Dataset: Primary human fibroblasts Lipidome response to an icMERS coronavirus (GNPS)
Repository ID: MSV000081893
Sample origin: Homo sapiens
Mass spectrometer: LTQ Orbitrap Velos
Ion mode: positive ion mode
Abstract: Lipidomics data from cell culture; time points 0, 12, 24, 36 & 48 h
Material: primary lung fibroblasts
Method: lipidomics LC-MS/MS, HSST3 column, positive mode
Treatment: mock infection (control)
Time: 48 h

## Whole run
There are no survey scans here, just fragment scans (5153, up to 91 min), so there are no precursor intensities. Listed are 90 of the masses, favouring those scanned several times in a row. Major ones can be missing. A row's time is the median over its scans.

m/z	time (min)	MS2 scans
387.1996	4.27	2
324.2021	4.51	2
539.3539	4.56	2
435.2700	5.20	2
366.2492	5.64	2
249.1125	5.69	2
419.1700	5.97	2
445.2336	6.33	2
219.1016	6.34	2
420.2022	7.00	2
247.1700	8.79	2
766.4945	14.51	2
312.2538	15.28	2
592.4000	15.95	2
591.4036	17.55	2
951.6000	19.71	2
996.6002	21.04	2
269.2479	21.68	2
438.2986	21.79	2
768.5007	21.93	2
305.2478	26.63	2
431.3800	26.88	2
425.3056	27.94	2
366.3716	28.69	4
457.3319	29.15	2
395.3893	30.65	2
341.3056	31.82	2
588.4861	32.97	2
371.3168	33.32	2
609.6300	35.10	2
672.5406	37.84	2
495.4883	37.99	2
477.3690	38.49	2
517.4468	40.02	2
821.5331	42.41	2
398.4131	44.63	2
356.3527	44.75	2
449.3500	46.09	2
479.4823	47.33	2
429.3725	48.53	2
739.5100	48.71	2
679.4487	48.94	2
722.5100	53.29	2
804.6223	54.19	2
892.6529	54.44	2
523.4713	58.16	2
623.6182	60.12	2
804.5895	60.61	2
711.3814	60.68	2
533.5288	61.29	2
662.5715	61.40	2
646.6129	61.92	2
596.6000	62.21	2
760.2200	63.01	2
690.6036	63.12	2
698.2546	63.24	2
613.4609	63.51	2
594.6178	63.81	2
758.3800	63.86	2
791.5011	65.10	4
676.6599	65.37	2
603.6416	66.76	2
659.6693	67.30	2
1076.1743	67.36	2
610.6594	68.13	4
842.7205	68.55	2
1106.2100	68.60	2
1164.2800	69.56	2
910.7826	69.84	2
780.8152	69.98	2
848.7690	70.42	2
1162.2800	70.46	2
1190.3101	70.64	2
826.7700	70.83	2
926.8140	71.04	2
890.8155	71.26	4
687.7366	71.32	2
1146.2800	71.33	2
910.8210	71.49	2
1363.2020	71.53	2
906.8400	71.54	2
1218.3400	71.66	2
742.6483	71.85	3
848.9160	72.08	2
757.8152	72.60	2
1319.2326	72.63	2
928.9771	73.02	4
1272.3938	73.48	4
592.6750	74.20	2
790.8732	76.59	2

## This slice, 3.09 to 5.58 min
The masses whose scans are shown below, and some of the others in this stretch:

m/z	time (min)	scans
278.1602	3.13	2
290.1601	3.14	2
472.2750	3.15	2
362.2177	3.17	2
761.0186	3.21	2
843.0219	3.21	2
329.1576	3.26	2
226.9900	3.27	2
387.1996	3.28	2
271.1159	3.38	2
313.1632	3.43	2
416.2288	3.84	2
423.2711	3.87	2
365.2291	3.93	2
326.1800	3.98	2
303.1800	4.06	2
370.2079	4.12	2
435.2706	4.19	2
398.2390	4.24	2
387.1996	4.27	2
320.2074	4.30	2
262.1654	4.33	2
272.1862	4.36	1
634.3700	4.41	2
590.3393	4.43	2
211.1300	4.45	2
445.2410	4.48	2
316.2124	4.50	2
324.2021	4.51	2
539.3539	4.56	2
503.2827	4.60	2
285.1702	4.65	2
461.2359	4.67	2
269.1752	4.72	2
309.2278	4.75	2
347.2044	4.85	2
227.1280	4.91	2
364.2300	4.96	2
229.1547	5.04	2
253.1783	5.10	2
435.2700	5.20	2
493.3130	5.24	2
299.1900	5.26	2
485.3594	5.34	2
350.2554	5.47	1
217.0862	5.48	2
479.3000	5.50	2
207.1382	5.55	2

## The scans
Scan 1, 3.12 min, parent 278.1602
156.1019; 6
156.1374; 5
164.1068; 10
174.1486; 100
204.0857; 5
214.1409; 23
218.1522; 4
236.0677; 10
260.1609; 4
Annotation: Candidate ion formulas, none certain: C12H24NO6+ 0.35.

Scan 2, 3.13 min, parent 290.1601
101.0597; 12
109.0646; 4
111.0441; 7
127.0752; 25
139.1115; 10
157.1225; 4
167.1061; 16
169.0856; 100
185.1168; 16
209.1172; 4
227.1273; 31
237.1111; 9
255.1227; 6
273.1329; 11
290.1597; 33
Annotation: Ion formula C13H24NO6+; adduct and structure open.
Annotated peaks:
- 101.0597 = C5H9O2+
- 109.0646 = C7H9O+
- 111.0441 = C6H7O2+
- 127.0752 = C7H11O2+
- 139.1115 = C9H15O+
- 157.1225 = C9H17O2+
- 167.1061 = C10H15O2+
- 169.0856 = C9H13O3+
- 185.1168 = C10H17O3+
- 209.1172 = C12H17O3+
- 227.1273 = C12H19O4+ (loss of CH5NO2)
- 237.1111 = C13H17O4+ (loss of 2 H2O + NH3)
- 255.1227 = C13H19O5+ (loss of H2O + NH3)
- 273.1329 = C13H21O6+ (loss of NH3)
- 290.1597 = C13H24NO6+ (precursor)

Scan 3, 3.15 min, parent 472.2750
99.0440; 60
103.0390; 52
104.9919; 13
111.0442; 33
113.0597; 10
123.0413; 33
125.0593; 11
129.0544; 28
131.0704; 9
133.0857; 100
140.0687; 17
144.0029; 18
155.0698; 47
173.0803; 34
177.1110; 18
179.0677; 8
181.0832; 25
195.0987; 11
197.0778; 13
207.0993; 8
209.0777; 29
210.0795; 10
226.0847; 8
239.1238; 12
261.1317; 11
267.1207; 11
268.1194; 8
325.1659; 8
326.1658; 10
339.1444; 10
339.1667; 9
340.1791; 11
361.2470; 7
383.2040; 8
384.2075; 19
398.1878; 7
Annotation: Likely formula C20H38O11 ([M+NH4]+, ion C20H42NO11+). This scan alone may not settle the call.
Annotated peaks:
- 99.0440 = C5H7O2+
- 103.0390 = C4H7O3+
- 111.0442 = C6H7O2+
- 113.0597 = C6H9O2+
- 125.0593 = C7H9O2+
- 129.0544 = C6H9O3+
- 131.0704 = C6H11O3+
- 133.0857 = C6H13O3+
- 155.0698 = C8H11O3+
- 173.0803 = C8H13O4+
- 177.1110 = C8H17O4+
- 226.0847 = C14H12NO2+
- 325.1659 = C17H25O6+
- 339.1667 = C14H27O9+
- 383.2040 = C20H31O7+

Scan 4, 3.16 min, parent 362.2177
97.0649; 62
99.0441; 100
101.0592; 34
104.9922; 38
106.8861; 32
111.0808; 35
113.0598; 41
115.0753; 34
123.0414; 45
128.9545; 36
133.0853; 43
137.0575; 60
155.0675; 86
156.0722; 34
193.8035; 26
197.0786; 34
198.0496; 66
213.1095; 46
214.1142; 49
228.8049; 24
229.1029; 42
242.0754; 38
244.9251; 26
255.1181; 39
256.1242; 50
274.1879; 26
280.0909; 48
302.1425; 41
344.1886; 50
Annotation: Ion formula C17H32NO7+; adduct and structure open. This scan alone may not settle the call.

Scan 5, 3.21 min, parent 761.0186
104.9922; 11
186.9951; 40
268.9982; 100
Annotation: Likely salt cluster ion: C18H27O18Na10+.

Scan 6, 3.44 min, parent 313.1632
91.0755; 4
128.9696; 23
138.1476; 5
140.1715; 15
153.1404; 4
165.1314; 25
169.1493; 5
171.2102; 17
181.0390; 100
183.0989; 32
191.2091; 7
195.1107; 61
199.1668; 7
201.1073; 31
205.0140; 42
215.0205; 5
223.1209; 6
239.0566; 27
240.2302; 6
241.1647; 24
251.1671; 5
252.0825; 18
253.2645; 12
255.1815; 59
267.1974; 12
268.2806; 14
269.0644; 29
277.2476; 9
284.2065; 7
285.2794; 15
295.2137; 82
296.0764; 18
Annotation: Best ion formula, uncertain: C14H26NaO6+. This scan alone may not settle the call.

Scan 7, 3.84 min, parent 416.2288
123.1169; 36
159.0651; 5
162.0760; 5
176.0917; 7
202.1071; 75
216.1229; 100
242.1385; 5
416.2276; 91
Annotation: Likely formula C20H33NO8 ([M+H]+, ion C20H34NO8+).
Annotated peaks:
- 123.1169 = C9H15+
- 159.0651 = C7H11O4+
- 162.0760 = C6H12NO4+
- 176.0917 = C7H14NO4+
- 202.1071 = C9H16NO4+
- 216.1229 = C10H18NO4+
- 242.1385 = C12H20NO4+
- 416.2276 = C20H34NO8+ (precursor)
Candidates for C20H33NO8 [M+H]+, with the chance of each:
- COC(=O)CCC(=O)OCCN1C(C)(C)CC(OC(=O)CCC(=O)O)CC1(C)C (in silico) (0.17)
- not listed (0.83)

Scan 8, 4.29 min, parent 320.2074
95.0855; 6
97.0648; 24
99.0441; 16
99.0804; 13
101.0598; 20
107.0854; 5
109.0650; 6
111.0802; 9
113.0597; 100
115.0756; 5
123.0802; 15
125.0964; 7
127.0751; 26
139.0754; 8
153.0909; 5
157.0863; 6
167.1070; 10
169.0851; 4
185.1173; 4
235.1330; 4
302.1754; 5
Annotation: Likely formula C15H26O6 ([M+NH4]+, ion C15H30NO6+).
Annotated peaks:
- 95.0855 = C7H11+
- 97.0648 = C6H9O+
- 99.0441 = C5H7O2+
- 99.0804 = C6H11O+
- 101.0598 = C5H9O2+
- 107.0854 = C8H11+
- 109.0650 = C7H9O+
- 111.0802 = C7H11O+
- 113.0597 = C6H9O2+
- 115.0756 = C6H11O2+
- 123.0802 = C8H11O+
- 125.0964 = C8H13O+
- 127.0751 = C7H11O2+
- 139.0754 = C8H11O2+
- 153.0909 = C9H13O2+
- 157.0863 = C8H13O3+
- 167.1070 = C10H15O2+
- 169.0851 = C9H13O3+
- 185.1173 = C10H17O3+
- 235.1330 = C14H19O3+
Candidates for C15H26O6 [M+NH4]+, with the chance of each:
- CC1(C)OCC(C2OC(C)(C)OC2C2COC(C)(C)O2)O1 (0.21)
- not listed (0.79)

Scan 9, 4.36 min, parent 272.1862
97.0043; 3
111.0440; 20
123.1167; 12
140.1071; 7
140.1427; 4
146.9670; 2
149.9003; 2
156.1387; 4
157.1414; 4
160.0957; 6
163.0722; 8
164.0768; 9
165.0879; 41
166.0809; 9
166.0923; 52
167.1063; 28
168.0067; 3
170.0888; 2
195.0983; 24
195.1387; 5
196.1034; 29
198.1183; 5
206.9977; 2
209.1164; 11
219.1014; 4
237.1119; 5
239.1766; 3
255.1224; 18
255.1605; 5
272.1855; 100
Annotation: Small ions: 140.1427 C9H18N+, 123.1167 C9H15+.

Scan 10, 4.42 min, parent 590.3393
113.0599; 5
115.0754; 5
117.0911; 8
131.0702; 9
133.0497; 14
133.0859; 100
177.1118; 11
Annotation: Likely formula C25H48O14 ([M+NH4]+, ion C25H52NO14+).
Annotated peaks:
- 113.0599 = C6H9O2+
- 115.0754 = C6H11O2+
- 117.0911 = C6H13O2+
- 131.0702 = C6H11O3+
- 133.0497 = C5H9O4+
- 133.0859 = C6H13O3+
- 177.1118 = C8H17O4+
Candidates, with the chance of each:
- C=COCCOCCOCCOCCOCCOCCOCCOCCOCCOCCOCCOC(=O)O as [M+NH4]+ (in silico) (0.07)
- NCCOCCOCCOCCOCCOCCOCCOCCOCCOCCOCCOCCOC(=O)O as [M+H]+ (0.06)
- C=COC(=O)OCCOCCOCCOCCOCCOCCOCCOCCOCCOCCOCCO as [M+NH4]+ (in silico) (0.04)
- not listed (0.83)

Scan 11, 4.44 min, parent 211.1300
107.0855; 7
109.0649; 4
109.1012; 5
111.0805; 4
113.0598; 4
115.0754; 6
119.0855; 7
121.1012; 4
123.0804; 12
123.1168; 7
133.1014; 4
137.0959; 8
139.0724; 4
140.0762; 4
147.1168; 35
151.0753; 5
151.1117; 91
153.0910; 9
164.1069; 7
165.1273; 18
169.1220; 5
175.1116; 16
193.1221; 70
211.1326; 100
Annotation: Ion formula C12H19O3+; adduct and structure open.
Annotated peaks:
- 107.0855 = C8H11+
- 109.0649 = C7H9O+
- 109.1012 = C8H13+
- 111.0805 = C7H11O+
- 113.0598 = C6H9O2+ (loss of C6H10O)
- 115.0754 = C6H11O2+ (loss of C6H8O)
- 119.0855 = C9H11+ (loss of C3H8O3)
- 121.1012 = C9H13+ (loss of C3H6O3)
- 123.0804 = C8H11O+ (loss of C4H8O2)
- 123.1168 = C9H15+ (loss of C3H4O3)
- 133.1014 = C10H13+ (loss of C2H6O3)
- 137.0959 = C9H13O+ (loss of C3H6O2)
- 147.1168 = C11H15+ (loss of CH2O2 + H2O)
- 151.0753 = C9H11O2+ (loss of C3H8O)
- 151.1117 = C10H15O+ (loss of C2H4O2)
- 153.0910 = C9H13O2+ (loss of C3H6O)
- 165.1273 = C11H17O+ (loss of CH2O2)
- 169.1220 = C10H17O2+ (loss of C2H2O)
- 175.1116 = C12H15O+ (loss of 2 H2O)
- 193.1221 = C12H17O2+ (loss of H2O)
- 211.1326 = C12H19O3+ (precursor)

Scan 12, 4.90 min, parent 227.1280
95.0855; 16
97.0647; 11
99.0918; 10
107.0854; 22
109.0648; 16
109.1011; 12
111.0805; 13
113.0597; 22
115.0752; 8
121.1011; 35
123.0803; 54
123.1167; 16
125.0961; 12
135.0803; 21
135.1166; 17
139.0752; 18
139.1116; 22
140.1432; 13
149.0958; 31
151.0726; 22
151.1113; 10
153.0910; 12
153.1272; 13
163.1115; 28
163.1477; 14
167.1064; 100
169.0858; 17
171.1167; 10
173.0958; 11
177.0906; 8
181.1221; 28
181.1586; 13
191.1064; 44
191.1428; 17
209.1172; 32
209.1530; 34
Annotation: Likely formula C12H18O4 ([M+H]+, ion C12H19O4+).
Annotated peaks:
- 95.0855 = C7H11+
- 97.0647 = C6H9O+
- 107.0854 = C8H11+
- 109.0648 = C7H9O+
- 109.1011 = C8H13+
- 111.0805 = C7H11O+
- 113.0597 = C6H9O2+
- 115.0752 = C6H11O2+
- 121.1011 = C9H13+
- 123.0803 = C8H11O+
- 123.1167 = C9H15+
- 125.0961 = C8H13O+
- 135.0803 = C9H11O+ (loss of C3H8O3)
- 135.1166 = C10H15+ (loss of C2H4O4)
- 139.0752 = C8H11O2+ (loss of C4H8O2)
- 139.1116 = C9H15O+ (loss of C3H4O3)
- 149.0958 = C10H13O+ (loss of C2H6O3)
- 151.1113 = C10H15O+ (loss of C2H4O3)
- 153.0910 = C9H13O2+ (loss of C3H6O2)
- 153.1272 = C10H17O+ (loss of C2H2O3)
- 163.1115 = C11H15O+ (loss of CH2O2 + H2O)
- 167.1064 = C10H15O2+ (loss of C2H4O2)
- 169.0858 = C9H13O3+ (loss of C3H6O)
- 173.0958 = C12H13O+ (loss of 3 H2O)
- 177.0906 = C11H13O2+
- 181.1221 = C11H17O2+ (loss of CH2O2)
- 191.1064 = C12H15O2+ (loss of 2 H2O)
- 209.1172 = C12H17O3+ (loss of H2O)

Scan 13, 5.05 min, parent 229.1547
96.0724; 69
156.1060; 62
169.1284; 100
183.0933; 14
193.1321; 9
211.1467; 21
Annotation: Ion formula C11H21N2O3+; adduct and structure open. This scan alone may not settle the call. Some main peaks are unassigned, so the spectrum may be mixed.

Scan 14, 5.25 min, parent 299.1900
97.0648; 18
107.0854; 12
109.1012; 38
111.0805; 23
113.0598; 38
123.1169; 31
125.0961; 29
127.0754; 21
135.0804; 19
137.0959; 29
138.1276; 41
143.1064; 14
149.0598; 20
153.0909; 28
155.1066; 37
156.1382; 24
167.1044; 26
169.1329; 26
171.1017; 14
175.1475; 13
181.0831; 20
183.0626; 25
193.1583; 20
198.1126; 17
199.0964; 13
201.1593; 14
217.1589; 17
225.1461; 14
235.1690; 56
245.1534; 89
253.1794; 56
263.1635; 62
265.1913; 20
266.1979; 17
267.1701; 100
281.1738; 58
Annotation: Small ions: 138.1276 C9H16N+, 123.1169 C9H15+, 109.1012 C8H13+, 107.0854 C8H11+.

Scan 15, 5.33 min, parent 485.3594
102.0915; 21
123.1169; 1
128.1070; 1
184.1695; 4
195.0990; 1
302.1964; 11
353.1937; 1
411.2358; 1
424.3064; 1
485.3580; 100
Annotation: Likely formula C26H48N2O6 ([M+H]+, ion C26H49N2O6+).
Annotated peaks:
- 102.0915 = C5H12NO+
- 123.1169 = C9H15+
- 128.1070 = C7H14NO+
- 184.1695 = C11H22NO+
- 195.0990 = C6H15N2O5+
- 302.1964 = C15H28NO5+
- 424.3064 = C24H42NO5+ (loss of C2H7NO)
- 485.3580 = C26H49N2O6+ (precursor)
Candidates for C26H48N2O6 [M+H]+, with the chance of each:
- CC1(C)CC(OC(=O)CCC(=O)OC2CC(C)(C)N(CCO)C(C)(C)C2)CC(C)(C)N1CCO (0.49)
- CCON1C(C)(C)CC(OC(=O)CCC(=O)OC2CC(C)(C)N(OCC)C(C)(C)C2)CC1(C)C (0.08)
- not listed (0.43)

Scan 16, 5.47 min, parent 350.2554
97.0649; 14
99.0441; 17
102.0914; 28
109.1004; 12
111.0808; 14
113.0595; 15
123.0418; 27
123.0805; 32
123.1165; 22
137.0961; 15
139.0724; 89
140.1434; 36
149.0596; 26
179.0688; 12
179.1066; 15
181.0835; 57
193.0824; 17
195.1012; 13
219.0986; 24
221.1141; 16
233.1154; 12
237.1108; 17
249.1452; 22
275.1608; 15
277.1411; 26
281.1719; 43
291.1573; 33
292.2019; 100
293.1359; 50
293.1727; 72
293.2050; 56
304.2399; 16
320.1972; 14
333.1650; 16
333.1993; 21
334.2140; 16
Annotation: Small ions: 140.1434 C9H18N+, 123.1165 C9H15+.

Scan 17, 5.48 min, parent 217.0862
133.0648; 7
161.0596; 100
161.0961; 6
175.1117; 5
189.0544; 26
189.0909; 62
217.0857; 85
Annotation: Ion formula C13H13O3+; adduct and structure open.
Annotated peaks:
- 133.0648 = C9H9O+ (loss of C4H4O2)
- 161.0596 = C10H9O2+ (loss of C3H4O)
- 161.0961 = C11H13O+ (loss of C2O2)
- 189.0544 = C11H9O3+ (loss of C2H4)
- 189.0909 = C12H13O2+ (loss of CO)
- 217.0857 = C13H13O3+ (precursor)

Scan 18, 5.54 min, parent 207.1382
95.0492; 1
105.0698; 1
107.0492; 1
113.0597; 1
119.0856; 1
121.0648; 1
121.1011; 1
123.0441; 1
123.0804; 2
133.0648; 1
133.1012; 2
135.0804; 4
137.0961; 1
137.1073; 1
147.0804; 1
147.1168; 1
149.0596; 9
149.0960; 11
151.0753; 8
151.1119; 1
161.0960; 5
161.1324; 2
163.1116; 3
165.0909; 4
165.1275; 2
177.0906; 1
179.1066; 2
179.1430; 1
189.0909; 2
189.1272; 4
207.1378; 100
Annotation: Ion formula C13H19O2+; adduct and structure open.
Annotated peaks:
- 95.0492 = C6H7O+
- 105.0698 = C8H9+
- 107.0492 = C7H7O+
- 113.0597 = C6H9O2+ (loss of C7H10)
- 119.0856 = C9H11+ (loss of C4H8O2)
- 121.0648 = C8H9O+ (loss of C5H10O)
- 121.1011 = C9H13+ (loss of C4H6O2)
- 123.0441 = C7H7O2+ (loss of C6H12)
- 123.0804 = C8H11O+ (loss of C5H8O)
- 133.0648 = C9H9O+ (loss of C4H10O)
- 133.1012 = C10H13+ (loss of C3H6O2)
- 135.0804 = C9H11O+ (loss of C4H8O)
- 137.0961 = C9H13O+ (loss of C4H6O)
- 147.0804 = C10H11O+ (loss of C3H8O)
- 147.1168 = C11H15+ (loss of C2H4O2)
- 149.0596 = C9H9O2+ (loss of C4H10)
- 149.0960 = C10H13O+ (loss of C3H6O)
- 151.0753 = C9H11O2+ (loss of C4H8)
- 151.1119 = C10H15O+ (loss of C3H4O)
- 161.0960 = C11H13O+ (loss of C2H6O)
- 161.1324 = C12H17+ (loss of CH2O2)
- 163.1116 = C11H15O+ (loss of C2H4O)
- 165.0909 = C10H13O2+ (loss of C3H6)
- 165.1275 = C11H17O+ (loss of C2H2O)
- 177.0906 = C11H13O2+ (loss of C2H6)
- 179.1066 = C11H15O2+ (loss of C2H4)
- 179.1430 = C12H19O+ (loss of CO)
- 189.1272 = C13H17O+ (loss of H2O)
- 207.1378 = C13H19O2+ (precursor)

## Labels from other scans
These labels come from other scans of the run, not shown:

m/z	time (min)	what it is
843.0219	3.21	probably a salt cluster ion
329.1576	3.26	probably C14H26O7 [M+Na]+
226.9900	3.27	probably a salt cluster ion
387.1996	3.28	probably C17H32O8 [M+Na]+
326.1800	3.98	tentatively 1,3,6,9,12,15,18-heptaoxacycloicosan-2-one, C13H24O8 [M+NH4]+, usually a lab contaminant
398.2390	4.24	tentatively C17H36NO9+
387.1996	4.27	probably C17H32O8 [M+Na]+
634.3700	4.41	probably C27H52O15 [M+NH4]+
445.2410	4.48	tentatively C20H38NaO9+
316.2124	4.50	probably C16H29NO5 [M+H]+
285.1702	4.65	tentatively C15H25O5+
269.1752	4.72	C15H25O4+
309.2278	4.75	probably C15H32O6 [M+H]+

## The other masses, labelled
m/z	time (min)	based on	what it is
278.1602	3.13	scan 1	unassigned
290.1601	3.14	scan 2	C13H24NO6+
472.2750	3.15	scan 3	probably C20H38O11 [M+NH4]+
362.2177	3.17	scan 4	probably C17H32NO7+
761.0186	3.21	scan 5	probably a salt cluster ion
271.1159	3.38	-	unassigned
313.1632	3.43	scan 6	tentatively C14H26NaO6+
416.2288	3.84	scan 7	probably C20H33NO8 [M+H]+
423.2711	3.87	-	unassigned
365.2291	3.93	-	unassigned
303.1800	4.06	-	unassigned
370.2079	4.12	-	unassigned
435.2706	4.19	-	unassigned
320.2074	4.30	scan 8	probably C15H26O6 [M+NH4]+
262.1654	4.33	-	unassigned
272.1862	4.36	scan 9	unassigned
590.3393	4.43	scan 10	probably C25H48O14 [M+NH4]+
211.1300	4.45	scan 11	C12H19O3+
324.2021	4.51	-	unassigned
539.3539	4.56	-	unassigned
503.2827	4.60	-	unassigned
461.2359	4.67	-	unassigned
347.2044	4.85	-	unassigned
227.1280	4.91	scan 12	probably C12H18O4 [M+H]+
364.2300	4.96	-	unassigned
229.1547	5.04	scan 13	probably C11H21N2O3+ (the spectrum may be mixed)
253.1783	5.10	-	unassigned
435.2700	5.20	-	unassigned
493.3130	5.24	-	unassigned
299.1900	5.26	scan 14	unassigned
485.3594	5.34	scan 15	probably C26H48N2O6 [M+H]+
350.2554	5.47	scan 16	unassigned
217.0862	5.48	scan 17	C13H13O3+
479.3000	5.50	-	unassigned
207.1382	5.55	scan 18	C13H19O2+